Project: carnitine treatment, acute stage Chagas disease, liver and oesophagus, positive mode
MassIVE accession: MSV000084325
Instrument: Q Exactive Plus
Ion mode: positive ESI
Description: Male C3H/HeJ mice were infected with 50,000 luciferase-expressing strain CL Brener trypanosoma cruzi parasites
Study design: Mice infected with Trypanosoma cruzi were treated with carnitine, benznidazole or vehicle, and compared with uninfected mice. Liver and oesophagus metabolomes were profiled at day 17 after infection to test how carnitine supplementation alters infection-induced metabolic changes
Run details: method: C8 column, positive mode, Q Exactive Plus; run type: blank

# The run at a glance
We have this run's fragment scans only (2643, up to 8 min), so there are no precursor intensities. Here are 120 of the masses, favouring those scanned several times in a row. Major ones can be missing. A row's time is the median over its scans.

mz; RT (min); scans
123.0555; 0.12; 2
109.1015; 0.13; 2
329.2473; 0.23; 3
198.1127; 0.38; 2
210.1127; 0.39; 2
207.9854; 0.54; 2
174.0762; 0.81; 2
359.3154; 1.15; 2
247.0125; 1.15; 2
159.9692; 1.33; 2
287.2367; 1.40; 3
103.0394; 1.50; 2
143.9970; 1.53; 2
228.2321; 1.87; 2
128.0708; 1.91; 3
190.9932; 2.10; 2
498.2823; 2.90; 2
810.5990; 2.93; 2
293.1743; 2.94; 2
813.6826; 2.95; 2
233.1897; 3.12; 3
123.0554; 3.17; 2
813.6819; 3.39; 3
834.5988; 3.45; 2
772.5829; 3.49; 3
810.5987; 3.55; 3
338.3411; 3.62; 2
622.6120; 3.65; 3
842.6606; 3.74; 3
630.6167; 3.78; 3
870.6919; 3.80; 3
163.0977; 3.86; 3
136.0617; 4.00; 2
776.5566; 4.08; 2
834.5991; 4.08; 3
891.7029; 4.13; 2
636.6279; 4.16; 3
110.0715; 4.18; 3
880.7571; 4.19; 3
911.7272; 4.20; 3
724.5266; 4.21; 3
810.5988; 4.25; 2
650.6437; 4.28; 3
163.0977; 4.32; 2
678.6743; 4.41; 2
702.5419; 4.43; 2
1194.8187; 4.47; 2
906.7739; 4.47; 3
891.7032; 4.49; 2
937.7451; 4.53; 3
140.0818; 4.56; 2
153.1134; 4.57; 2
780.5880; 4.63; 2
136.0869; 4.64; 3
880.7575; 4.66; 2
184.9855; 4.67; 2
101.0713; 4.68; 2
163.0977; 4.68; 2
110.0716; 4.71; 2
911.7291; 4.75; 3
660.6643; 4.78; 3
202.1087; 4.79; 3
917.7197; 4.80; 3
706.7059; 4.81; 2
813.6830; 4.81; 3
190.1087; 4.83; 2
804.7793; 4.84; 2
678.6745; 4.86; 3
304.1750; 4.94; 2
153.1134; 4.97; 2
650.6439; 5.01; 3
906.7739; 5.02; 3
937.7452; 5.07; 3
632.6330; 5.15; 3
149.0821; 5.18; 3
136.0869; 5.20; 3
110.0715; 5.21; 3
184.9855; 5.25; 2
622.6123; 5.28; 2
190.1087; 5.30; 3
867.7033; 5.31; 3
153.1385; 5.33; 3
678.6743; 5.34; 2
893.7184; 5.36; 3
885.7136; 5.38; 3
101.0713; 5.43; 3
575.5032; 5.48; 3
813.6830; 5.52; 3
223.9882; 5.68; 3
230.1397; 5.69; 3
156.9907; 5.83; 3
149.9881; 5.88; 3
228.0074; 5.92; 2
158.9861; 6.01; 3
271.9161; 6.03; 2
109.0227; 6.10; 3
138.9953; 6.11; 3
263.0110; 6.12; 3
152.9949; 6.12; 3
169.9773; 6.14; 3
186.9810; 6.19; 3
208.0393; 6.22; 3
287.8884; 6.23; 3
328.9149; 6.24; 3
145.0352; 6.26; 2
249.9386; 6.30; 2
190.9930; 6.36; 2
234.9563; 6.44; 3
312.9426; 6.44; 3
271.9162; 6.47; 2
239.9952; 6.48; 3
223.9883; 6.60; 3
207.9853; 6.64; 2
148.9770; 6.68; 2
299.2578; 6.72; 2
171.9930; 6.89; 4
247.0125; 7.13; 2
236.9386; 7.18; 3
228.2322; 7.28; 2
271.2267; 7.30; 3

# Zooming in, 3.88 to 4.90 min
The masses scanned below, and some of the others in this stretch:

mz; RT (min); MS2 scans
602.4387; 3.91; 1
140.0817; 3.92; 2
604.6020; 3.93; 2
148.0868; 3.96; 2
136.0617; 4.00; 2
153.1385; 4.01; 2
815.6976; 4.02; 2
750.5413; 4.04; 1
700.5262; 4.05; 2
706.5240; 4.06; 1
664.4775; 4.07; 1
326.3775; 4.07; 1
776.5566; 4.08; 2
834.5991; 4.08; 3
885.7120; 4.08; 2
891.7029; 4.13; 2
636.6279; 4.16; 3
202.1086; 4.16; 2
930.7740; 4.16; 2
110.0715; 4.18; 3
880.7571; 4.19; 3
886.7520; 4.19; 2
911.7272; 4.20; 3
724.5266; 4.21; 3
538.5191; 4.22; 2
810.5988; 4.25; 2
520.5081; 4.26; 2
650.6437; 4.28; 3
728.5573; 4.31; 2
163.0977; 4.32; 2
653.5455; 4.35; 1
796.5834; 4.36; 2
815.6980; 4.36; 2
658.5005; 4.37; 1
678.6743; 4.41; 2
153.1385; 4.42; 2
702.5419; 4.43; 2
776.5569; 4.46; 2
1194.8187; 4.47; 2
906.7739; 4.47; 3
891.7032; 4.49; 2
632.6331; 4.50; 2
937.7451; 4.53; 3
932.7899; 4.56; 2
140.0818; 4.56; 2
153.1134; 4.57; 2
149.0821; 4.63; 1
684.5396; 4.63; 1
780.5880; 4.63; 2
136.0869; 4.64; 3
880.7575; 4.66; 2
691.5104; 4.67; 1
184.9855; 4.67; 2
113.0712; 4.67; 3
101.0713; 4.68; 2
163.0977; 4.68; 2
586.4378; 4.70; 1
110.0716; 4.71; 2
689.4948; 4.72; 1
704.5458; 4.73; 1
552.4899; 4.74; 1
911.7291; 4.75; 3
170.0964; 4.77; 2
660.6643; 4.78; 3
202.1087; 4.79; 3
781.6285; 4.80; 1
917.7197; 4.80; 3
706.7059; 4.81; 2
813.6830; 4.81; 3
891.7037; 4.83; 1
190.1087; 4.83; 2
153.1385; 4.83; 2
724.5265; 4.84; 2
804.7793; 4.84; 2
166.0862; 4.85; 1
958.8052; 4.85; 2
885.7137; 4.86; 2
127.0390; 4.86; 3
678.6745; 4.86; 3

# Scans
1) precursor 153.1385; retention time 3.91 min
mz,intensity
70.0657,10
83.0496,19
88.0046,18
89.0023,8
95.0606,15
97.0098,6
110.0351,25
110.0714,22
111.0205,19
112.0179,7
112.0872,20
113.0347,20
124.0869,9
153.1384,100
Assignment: Tentative composition C9H17N2+. This scan alone may not settle the call.

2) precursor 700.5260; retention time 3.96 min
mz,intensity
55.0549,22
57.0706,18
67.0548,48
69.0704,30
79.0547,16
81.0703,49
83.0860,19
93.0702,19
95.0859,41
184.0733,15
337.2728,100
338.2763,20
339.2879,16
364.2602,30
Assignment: Ion formula C39H75NO7P+; adduct and structure open. Estimated probability 1.00. Class: Glycerophospholipids.
Assigned peaks: 364.2602 = C22H36O4+•; 184.0733 = C5H15NO4P+; 95.0859 = C7H11+; 93.0702 = C7H9+; 83.0860 = C6H11+; 81.0703 = C6H9+; 79.0547 = C6H7+; 69.0704 = C5H9+; 67.0548 = C5H7+; 57.0706 = C4H9+; 55.0549 = C4H7+

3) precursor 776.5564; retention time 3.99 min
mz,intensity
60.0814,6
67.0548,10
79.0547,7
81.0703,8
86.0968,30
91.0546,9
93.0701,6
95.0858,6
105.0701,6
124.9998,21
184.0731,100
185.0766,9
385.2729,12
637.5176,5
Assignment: Tentative composition C45H79NO7P+. Estimated probability 0.85. Class: Glycerophospholipids.
Assigned peaks: 184.0731 = C5H15NO4P+; 124.9998 = C2H6O4P+; 105.0701 = C8H9+; 95.0858 = C7H11+; 93.0701 = C7H9+; 91.0546 = C7H7+; 86.0968 = C5H12N+; 81.0703 = C6H9+; 79.0547 = C6H7+; 67.0548 = C5H7+; 60.0814 = C3H10N+

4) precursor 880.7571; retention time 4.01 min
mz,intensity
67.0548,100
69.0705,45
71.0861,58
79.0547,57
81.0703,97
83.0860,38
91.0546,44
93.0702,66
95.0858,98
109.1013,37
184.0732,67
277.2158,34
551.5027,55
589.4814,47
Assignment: By mass alone: 109.1013 C8H13+, 95.0858 C7H11+, 93.0702 C7H9+, 91.0546 C7H7+, 83.0860 C6H11+, 81.0703 C6H9+, 79.0547 C6H7+, 71.0861 C5H11+, 69.0705 C5H9+, 67.0548 C5H7+. No confident formula. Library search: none.

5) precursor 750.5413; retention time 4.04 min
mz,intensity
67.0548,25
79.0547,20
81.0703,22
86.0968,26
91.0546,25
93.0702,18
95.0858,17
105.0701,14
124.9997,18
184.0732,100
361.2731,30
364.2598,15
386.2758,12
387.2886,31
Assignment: Tentative composition C43H77NO7P+. This scan alone may not settle the call. Estimated probability 0.72.
Assigned peaks: 387.2886 = C25H39O3+; 361.2731 = C23H37O3+; 184.0732 = C5H15NO4P+; 124.9997 = C2H6O4P+; 105.0701 = C8H9+; 95.0858 = C7H11+; 93.0702 = C7H9+; 91.0546 = C7H7+; 86.0968 = C5H12N+; 81.0703 = C6H9+; 79.0547 = C6H7+; 67.0548 = C5H7+

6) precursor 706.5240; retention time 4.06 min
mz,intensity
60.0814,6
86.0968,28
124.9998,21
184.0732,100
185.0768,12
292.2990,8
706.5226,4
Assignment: By mass alone: 86.0968 C5H12N+, 60.0814 C3H10N+. No confident formula. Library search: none.

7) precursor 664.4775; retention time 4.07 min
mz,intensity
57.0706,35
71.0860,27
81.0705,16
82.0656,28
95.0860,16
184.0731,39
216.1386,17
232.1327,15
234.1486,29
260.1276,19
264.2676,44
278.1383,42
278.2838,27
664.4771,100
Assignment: By mass alone: 95.0860 C7H11+, 82.0656 C5H8N+, 81.0705 C6H9+, 71.0860 C5H11+, 57.0706 C4H9+. No confident formula. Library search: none.

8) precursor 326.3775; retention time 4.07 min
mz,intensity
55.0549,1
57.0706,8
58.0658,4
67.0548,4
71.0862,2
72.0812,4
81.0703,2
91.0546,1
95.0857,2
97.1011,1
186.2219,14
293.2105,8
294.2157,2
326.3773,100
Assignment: Likely Didecyl-dimethylammonium, CCCCCCCCCC[N+](C)(C)CCCCCCCCCC or a close isomer (C22H48N, [M]+). Estimated probability 0.90. Class: Organonitrogen compounds.
Assigned peaks: 326.3773 = C22H48N+ precursor; 186.2219 = C12H28N+; 97.1011 = C7H13+; 72.0812 = C4H10N+; 71.0862 = C5H11+; 58.0658 = C3H8N+; 57.0706 = C4H9+; 55.0549 = C4H7+

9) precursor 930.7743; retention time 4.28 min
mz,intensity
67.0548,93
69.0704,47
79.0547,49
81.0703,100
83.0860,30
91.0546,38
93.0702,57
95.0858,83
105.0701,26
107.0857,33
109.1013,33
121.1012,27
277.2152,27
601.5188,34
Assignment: Tentative composition C57H104NO8+. Estimated probability 0.57.
Assigned peaks: 601.5188 = C39H69O4+; 121.1012 = C9H13+; 109.1013 = C8H13+; 107.0857 = C8H11+; 105.0701 = C8H9+; 95.0858 = C7H11+; 93.0702 = C7H9+; 91.0546 = C7H7+; 83.0860 = C6H11+; 81.0703 = C6H9+; 79.0547 = C6H7+; 69.0704 = C5H9+; 67.0548 = C5H7+

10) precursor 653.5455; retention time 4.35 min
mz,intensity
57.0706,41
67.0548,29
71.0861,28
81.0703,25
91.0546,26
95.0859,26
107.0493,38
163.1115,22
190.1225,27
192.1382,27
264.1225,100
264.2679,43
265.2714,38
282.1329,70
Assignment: By mass alone: 107.0493 C7H7O+, 95.0859 C7H11+, 91.0546 C7H7+, 81.0703 C6H9+, 71.0861 C5H11+, 67.0548 C5H7+, 57.0706 C4H9+. No confident formula. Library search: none.

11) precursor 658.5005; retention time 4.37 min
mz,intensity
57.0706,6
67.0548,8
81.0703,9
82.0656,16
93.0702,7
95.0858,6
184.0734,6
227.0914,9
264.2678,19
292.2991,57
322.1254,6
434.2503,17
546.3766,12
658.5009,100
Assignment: By mass alone: 95.0858 C7H11+, 93.0702 C7H9+, 82.0656 C5H8N+, 81.0703 C6H9+, 67.0548 C5H7+, 57.0706 C4H9+. No confident formula. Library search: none.

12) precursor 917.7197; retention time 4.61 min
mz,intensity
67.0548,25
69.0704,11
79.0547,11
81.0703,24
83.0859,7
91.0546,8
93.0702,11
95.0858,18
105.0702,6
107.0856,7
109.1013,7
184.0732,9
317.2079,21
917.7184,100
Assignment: By mass alone: 109.1013 C8H13+, 107.0856 C8H11+, 105.0702 C8H9+, 95.0858 C7H11+, 93.0702 C7H9+, 91.0546 C7H7+, 83.0859 C6H11+, 81.0703 C6H9+, 79.0547 C6H7+, 69.0704 C5H9+, 67.0548 C5H7+. No confident formula. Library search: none.

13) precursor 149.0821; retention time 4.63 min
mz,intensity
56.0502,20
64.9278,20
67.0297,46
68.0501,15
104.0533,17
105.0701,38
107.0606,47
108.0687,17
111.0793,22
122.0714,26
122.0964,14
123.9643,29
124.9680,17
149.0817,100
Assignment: C7H9N4+; most likely C7H8N4 as [M+H]+. No structure assigned. Estimated probability 0.83.
Assigned peaks: 149.0817 = C7H9N4+ precursor; 122.0714 = C6H8N3+ (HCN lost); 108.0687 = C6H8N2+•; 107.0606 = C6H7N2+ (CH2N2 lost); 68.0501 = C4H6N+ (C3H3N3 lost); 67.0297 = C3H3N2+ (C4H6N2 lost); 56.0502 = C3H6N+ (C4H3N3 lost)
Ranked candidates for C7H8N4 [M+H]+: 0.12 (4,6-Dimethylpyrimidin-2-yl)cyanamide, Cc1cc(C)nc(NC#N)n1; 0.05 5,7-dimethyl-[1,2,4]triazolo[1,5-a]pyrimidine, Cc1cc(C)n2ncnc2n1; 0.04 (2,6-dimethylpyrimidin-4-yl)cyanamide, Cc1cc(NC#N)nc(C)n1; 0.79 other

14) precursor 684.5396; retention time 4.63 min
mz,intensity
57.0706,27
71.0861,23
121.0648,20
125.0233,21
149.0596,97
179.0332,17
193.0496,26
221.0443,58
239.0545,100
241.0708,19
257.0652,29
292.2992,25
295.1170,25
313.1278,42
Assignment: By mass alone: 125.0233 C6H5O3+, 121.0648 C8H9O+, 71.0861 C5H11+, 57.0706 C4H9+. No confident formula. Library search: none.

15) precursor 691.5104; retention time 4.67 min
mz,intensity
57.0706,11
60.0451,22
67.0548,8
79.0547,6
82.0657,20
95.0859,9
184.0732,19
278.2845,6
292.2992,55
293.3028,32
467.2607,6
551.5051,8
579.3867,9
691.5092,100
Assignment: By mass alone: 95.0859 C7H11+, 82.0657 C5H8N+, 79.0547 C6H7+, 67.0548 C5H7+, 60.0451 C2H6NO+, 57.0706 C4H9+. No confident formula. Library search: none.

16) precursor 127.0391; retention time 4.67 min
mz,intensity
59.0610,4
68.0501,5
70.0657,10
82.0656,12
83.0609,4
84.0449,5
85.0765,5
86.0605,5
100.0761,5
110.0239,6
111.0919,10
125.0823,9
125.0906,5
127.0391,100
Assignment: No confident formula. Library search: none.

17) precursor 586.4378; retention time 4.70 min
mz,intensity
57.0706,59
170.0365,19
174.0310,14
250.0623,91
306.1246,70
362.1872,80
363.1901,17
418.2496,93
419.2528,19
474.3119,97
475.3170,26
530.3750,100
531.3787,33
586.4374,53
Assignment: C36H61NO3P+; most likely C36H60NO3P as [M+H]+. No structure assigned. Estimated probability 0.80. Class: Benzene and substituted derivatives.
Assigned peaks: 586.4374 = C36H61NO3P+ precursor; 530.3750 = C32H53NO3P+ (C4H8 lost); 418.2496 = C24H37NO3P+; 362.1872 = C20H29NO3P+; 250.0623 = C12H13NO3P+; 174.0310 = C6H9NO3P+; 57.0706 = C4H9+
Ranked candidates for C36H60NO3P [M+H]+: 0.11 CCCCN(CCCC)P(=O)(Oc1ccc(C(C)(C)C)cc1C(C)(C)C)Oc1ccc(C(C)(C)C)cc1C(C)(C)C (in silico); 0.03 CC(C)(C)c1cc(C(C)(C)C)c(OP(N)(=O)Oc2c(C(C)(C)C)cc(C(C)(C)C)cc2C(C)(C)C)c(C(C)(C)C)c1 (in silico); 0.86 other

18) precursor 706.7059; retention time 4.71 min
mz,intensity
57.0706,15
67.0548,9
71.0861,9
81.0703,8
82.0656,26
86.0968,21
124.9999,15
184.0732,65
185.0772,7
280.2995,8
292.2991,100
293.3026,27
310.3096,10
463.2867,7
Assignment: By mass alone: 86.0968 C5H12N+, 82.0656 C5H8N+, 81.0703 C6H9+, 71.0861 C5H11+, 67.0548 C5H7+, 57.0706 C4H9+. No confident formula. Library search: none.

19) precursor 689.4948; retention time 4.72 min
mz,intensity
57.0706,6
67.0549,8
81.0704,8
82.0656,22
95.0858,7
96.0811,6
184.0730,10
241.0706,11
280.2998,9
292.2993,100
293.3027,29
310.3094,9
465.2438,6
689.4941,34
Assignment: By mass alone: 96.0811 C6H10N+, 95.0858 C7H11+, 82.0656 C5H8N+, 81.0704 C6H9+, 67.0549 C5H7+, 57.0706 C4H9+. No confident formula. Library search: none.

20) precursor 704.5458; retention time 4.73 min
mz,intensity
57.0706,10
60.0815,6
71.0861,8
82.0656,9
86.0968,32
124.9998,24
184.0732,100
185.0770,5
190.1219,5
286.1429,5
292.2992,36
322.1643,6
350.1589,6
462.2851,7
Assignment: By mass alone: 86.0968 C5H12N+, 82.0656 C5H8N+, 71.0861 C5H11+, 60.0815 C3H10N+, 57.0706 C4H9+. No confident formula. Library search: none.

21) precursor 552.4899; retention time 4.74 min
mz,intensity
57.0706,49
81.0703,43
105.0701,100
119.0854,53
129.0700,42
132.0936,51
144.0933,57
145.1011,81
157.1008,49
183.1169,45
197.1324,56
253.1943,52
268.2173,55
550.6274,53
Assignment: By mass alone: 157.1008 C12H13+, 145.1011 C11H13+, 129.0700 C10H9+, 119.0854 C9H11+, 105.0701 C8H9+, 81.0703 C6H9+, 57.0706 C4H9+. Ranked ion formulas (unconfirmed): C34H67NO2P+ 0.08. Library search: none.

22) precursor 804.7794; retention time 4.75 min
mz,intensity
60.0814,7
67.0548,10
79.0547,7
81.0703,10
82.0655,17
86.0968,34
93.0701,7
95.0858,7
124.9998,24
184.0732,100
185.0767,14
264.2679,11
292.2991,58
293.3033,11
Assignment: By mass alone: 95.0858 C7H11+, 93.0701 C7H9+, 86.0968 C5H12N+, 82.0655 C5H8N+, 81.0703 C6H9+, 79.0547 C6H7+, 67.0548 C5H7+, 60.0814 C3H10N+. No confident formula. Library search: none.

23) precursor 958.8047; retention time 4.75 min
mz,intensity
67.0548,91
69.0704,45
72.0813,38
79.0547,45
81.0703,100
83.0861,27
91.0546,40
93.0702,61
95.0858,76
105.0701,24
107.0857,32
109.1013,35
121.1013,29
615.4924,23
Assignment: By mass alone: 121.1013 C9H13+, 109.1013 C8H13+, 107.0857 C8H11+, 105.0701 C8H9+, 95.0858 C7H11+, 93.0702 C7H9+, 91.0546 C7H7+, 83.0861 C6H11+, 81.0703 C6H9+, 79.0547 C6H7+, 72.0813 C4H10N+, 69.0704 C5H9+, 67.0548 C5H7+. No confident formula. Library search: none.

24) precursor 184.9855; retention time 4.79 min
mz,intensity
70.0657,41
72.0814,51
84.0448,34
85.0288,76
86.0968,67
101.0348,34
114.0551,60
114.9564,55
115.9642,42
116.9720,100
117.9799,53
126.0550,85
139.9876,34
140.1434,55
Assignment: Reads as inorganic or metal-containing ion. This scan alone may not settle the call. Estimated probability 0.78.

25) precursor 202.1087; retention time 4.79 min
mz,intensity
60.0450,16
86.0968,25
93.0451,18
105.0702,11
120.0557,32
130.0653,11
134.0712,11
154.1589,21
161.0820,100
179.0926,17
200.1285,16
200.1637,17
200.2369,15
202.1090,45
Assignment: Tentative composition C10H12N5+. This scan alone may not settle the call. Estimated probability 0.83.
Assigned peaks: 202.1090 = C10H12N5+ precursor; 161.0820 = C8H9N4+ (C2H3N lost); 134.0712 = C7H8N3+ (C3H4N2 lost); 120.0557 = C6H6N3+ (C4H6N2 lost); 93.0451 = C5H5N2+

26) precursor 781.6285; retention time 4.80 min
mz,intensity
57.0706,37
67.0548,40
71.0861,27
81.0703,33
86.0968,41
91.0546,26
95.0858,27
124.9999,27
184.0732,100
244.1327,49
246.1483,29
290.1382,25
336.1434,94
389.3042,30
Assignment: By mass alone: 95.0858 C7H11+, 91.0546 C7H7+, 86.0968 C5H12N+, 81.0703 C6H9+, 71.0861 C5H11+, 67.0548 C5H7+, 57.0706 C4H9+. No confident formula. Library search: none.

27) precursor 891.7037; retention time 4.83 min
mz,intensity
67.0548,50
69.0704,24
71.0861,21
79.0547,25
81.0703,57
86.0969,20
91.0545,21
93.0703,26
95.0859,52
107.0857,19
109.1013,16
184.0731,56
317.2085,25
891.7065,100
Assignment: By mass alone: 109.1013 C8H13+, 107.0857 C8H11+, 95.0859 C7H11+, 93.0703 C7H9+, 91.0545 C7H7+, 86.0969 C5H12N+, 81.0703 C6H9+, 79.0547 C6H7+, 71.0861 C5H11+, 69.0704 C5H9+, 67.0548 C5H7+. No confident formula. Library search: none.

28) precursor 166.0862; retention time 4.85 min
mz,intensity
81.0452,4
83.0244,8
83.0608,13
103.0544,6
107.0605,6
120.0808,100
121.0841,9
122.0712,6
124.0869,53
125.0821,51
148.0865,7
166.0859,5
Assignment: Likely Phenylalanine, NC(Cc1ccccc1)C(=O)O (C9H11NO2, [M+H]+).

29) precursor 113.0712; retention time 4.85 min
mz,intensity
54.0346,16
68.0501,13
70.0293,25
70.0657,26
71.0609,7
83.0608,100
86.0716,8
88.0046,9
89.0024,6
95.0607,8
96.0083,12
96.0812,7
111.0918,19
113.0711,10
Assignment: C5H9N2O+; most likely C5H8N2O as [M+H]+. No structure assigned. Estimated probability 0.86.
Assigned peaks: 113.0711 = C5H9N2O+ precursor; 95.0607 = C5H7N2+ (H2O lost); 83.0608 = C4H7N2+ (CH2O lost); 71.0609 = C3H7N2+ (C2H2O lost); 70.0657 = C4H8N+ (HNCO lost); 70.0293 = C3H4NO+ (C2H5N lost); 68.0501 = C4H6N+ (CH3NO lost); 54.0346 = C3H4N+ (C2H5NO lost)

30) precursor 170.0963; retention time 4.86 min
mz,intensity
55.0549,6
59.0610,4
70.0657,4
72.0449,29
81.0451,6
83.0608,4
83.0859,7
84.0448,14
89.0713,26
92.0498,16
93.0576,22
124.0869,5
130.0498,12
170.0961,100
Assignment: Ion formula C12H12N+; adduct and structure open.

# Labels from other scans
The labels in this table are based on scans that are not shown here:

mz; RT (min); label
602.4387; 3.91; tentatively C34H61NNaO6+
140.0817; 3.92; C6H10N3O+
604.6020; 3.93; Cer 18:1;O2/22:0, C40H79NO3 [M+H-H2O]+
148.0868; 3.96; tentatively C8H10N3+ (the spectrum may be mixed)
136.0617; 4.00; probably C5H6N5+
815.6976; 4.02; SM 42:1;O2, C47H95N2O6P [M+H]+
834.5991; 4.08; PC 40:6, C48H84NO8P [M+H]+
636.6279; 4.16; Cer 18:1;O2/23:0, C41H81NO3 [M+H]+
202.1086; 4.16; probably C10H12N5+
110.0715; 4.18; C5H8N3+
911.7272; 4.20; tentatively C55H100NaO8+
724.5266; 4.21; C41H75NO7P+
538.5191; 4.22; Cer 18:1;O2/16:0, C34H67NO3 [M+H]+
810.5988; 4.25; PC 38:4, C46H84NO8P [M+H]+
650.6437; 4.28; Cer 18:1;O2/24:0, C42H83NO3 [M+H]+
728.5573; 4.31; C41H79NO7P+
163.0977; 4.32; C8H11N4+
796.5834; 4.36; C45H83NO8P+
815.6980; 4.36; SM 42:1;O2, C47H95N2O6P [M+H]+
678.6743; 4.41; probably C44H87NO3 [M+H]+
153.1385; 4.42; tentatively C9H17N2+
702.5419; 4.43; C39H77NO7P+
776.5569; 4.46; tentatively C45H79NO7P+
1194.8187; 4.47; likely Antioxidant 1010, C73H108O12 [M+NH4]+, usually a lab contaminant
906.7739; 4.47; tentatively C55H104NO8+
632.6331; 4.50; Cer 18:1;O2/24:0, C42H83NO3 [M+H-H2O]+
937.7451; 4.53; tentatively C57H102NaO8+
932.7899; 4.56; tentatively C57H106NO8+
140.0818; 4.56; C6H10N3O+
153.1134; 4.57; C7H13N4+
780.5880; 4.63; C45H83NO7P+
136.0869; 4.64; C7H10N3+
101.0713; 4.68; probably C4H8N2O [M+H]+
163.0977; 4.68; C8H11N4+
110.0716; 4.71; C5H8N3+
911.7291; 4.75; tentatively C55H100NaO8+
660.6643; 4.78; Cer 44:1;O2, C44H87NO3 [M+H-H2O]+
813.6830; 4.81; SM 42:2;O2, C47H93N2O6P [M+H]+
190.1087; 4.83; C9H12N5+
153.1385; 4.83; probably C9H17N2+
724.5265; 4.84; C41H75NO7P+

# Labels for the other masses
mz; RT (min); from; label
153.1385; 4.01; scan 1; tentatively C9H17N2+
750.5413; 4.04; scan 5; tentatively C43H77NO7P+
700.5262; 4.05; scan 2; C39H75NO7P+
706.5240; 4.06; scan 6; unassigned
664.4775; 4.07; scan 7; unassigned
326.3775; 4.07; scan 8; likely Didecyl-dimethylammonium or an isomer, C22H48N [M]+, usually a lab contaminant
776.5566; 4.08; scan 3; tentatively C45H79NO7P+
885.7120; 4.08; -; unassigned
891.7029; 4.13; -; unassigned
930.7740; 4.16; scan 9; tentatively C57H104NO8+
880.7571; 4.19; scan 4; unassigned
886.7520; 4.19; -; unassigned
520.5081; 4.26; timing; probably [M+H-H2O]+ of the molecule that gives 538.5191 (Cer 18:1;O2/16:0)
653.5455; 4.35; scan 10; unassigned
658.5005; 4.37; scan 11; unassigned
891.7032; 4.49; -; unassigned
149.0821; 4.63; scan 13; probably C7H8N4 [M+H]+
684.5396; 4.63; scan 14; unassigned
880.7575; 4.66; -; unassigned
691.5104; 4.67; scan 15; unassigned
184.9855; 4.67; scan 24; probably an inorganic or metal-containing ion
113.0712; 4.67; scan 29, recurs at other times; probably C5H8N2O [M+H]+ (perhaps background, or a peak's tail)
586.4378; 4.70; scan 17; probably C36H60NO3P [M+H]+
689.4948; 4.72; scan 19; unassigned
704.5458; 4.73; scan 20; unassigned
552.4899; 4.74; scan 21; unassigned
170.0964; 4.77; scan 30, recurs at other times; probably C12H12N+ (perhaps background, or a peak's tail)
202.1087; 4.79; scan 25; tentatively C10H12N5+
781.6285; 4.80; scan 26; unassigned
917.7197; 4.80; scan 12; unassigned
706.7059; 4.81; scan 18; unassigned
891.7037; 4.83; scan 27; unassigned
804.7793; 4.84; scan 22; unassigned
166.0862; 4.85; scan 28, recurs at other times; likely Phenylalanine, C9H11NO2 [M+H]+ (perhaps background, or a peak's tail)
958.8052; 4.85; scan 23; unassigned
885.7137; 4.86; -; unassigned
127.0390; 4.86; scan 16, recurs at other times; unassigned (perhaps background, or a peak's tail)
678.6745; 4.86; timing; probably [M+H]+ of the molecule that gives 660.6643 (Cer 44:1;O2)

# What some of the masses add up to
- At 4.22 min, 2 masses probably come from one molecule, Cer 18:1;O2/16:0 (C34H67NO3): 538.5191 [M+H]+ and 520.5081 [M+H-H2O]+.
- At 4.78 min, 2 masses probably come from one molecule, Cer 44:1;O2 (C44H87NO3): 660.6643 [M+H-H2O]+ and 678.6745 [M+H]+.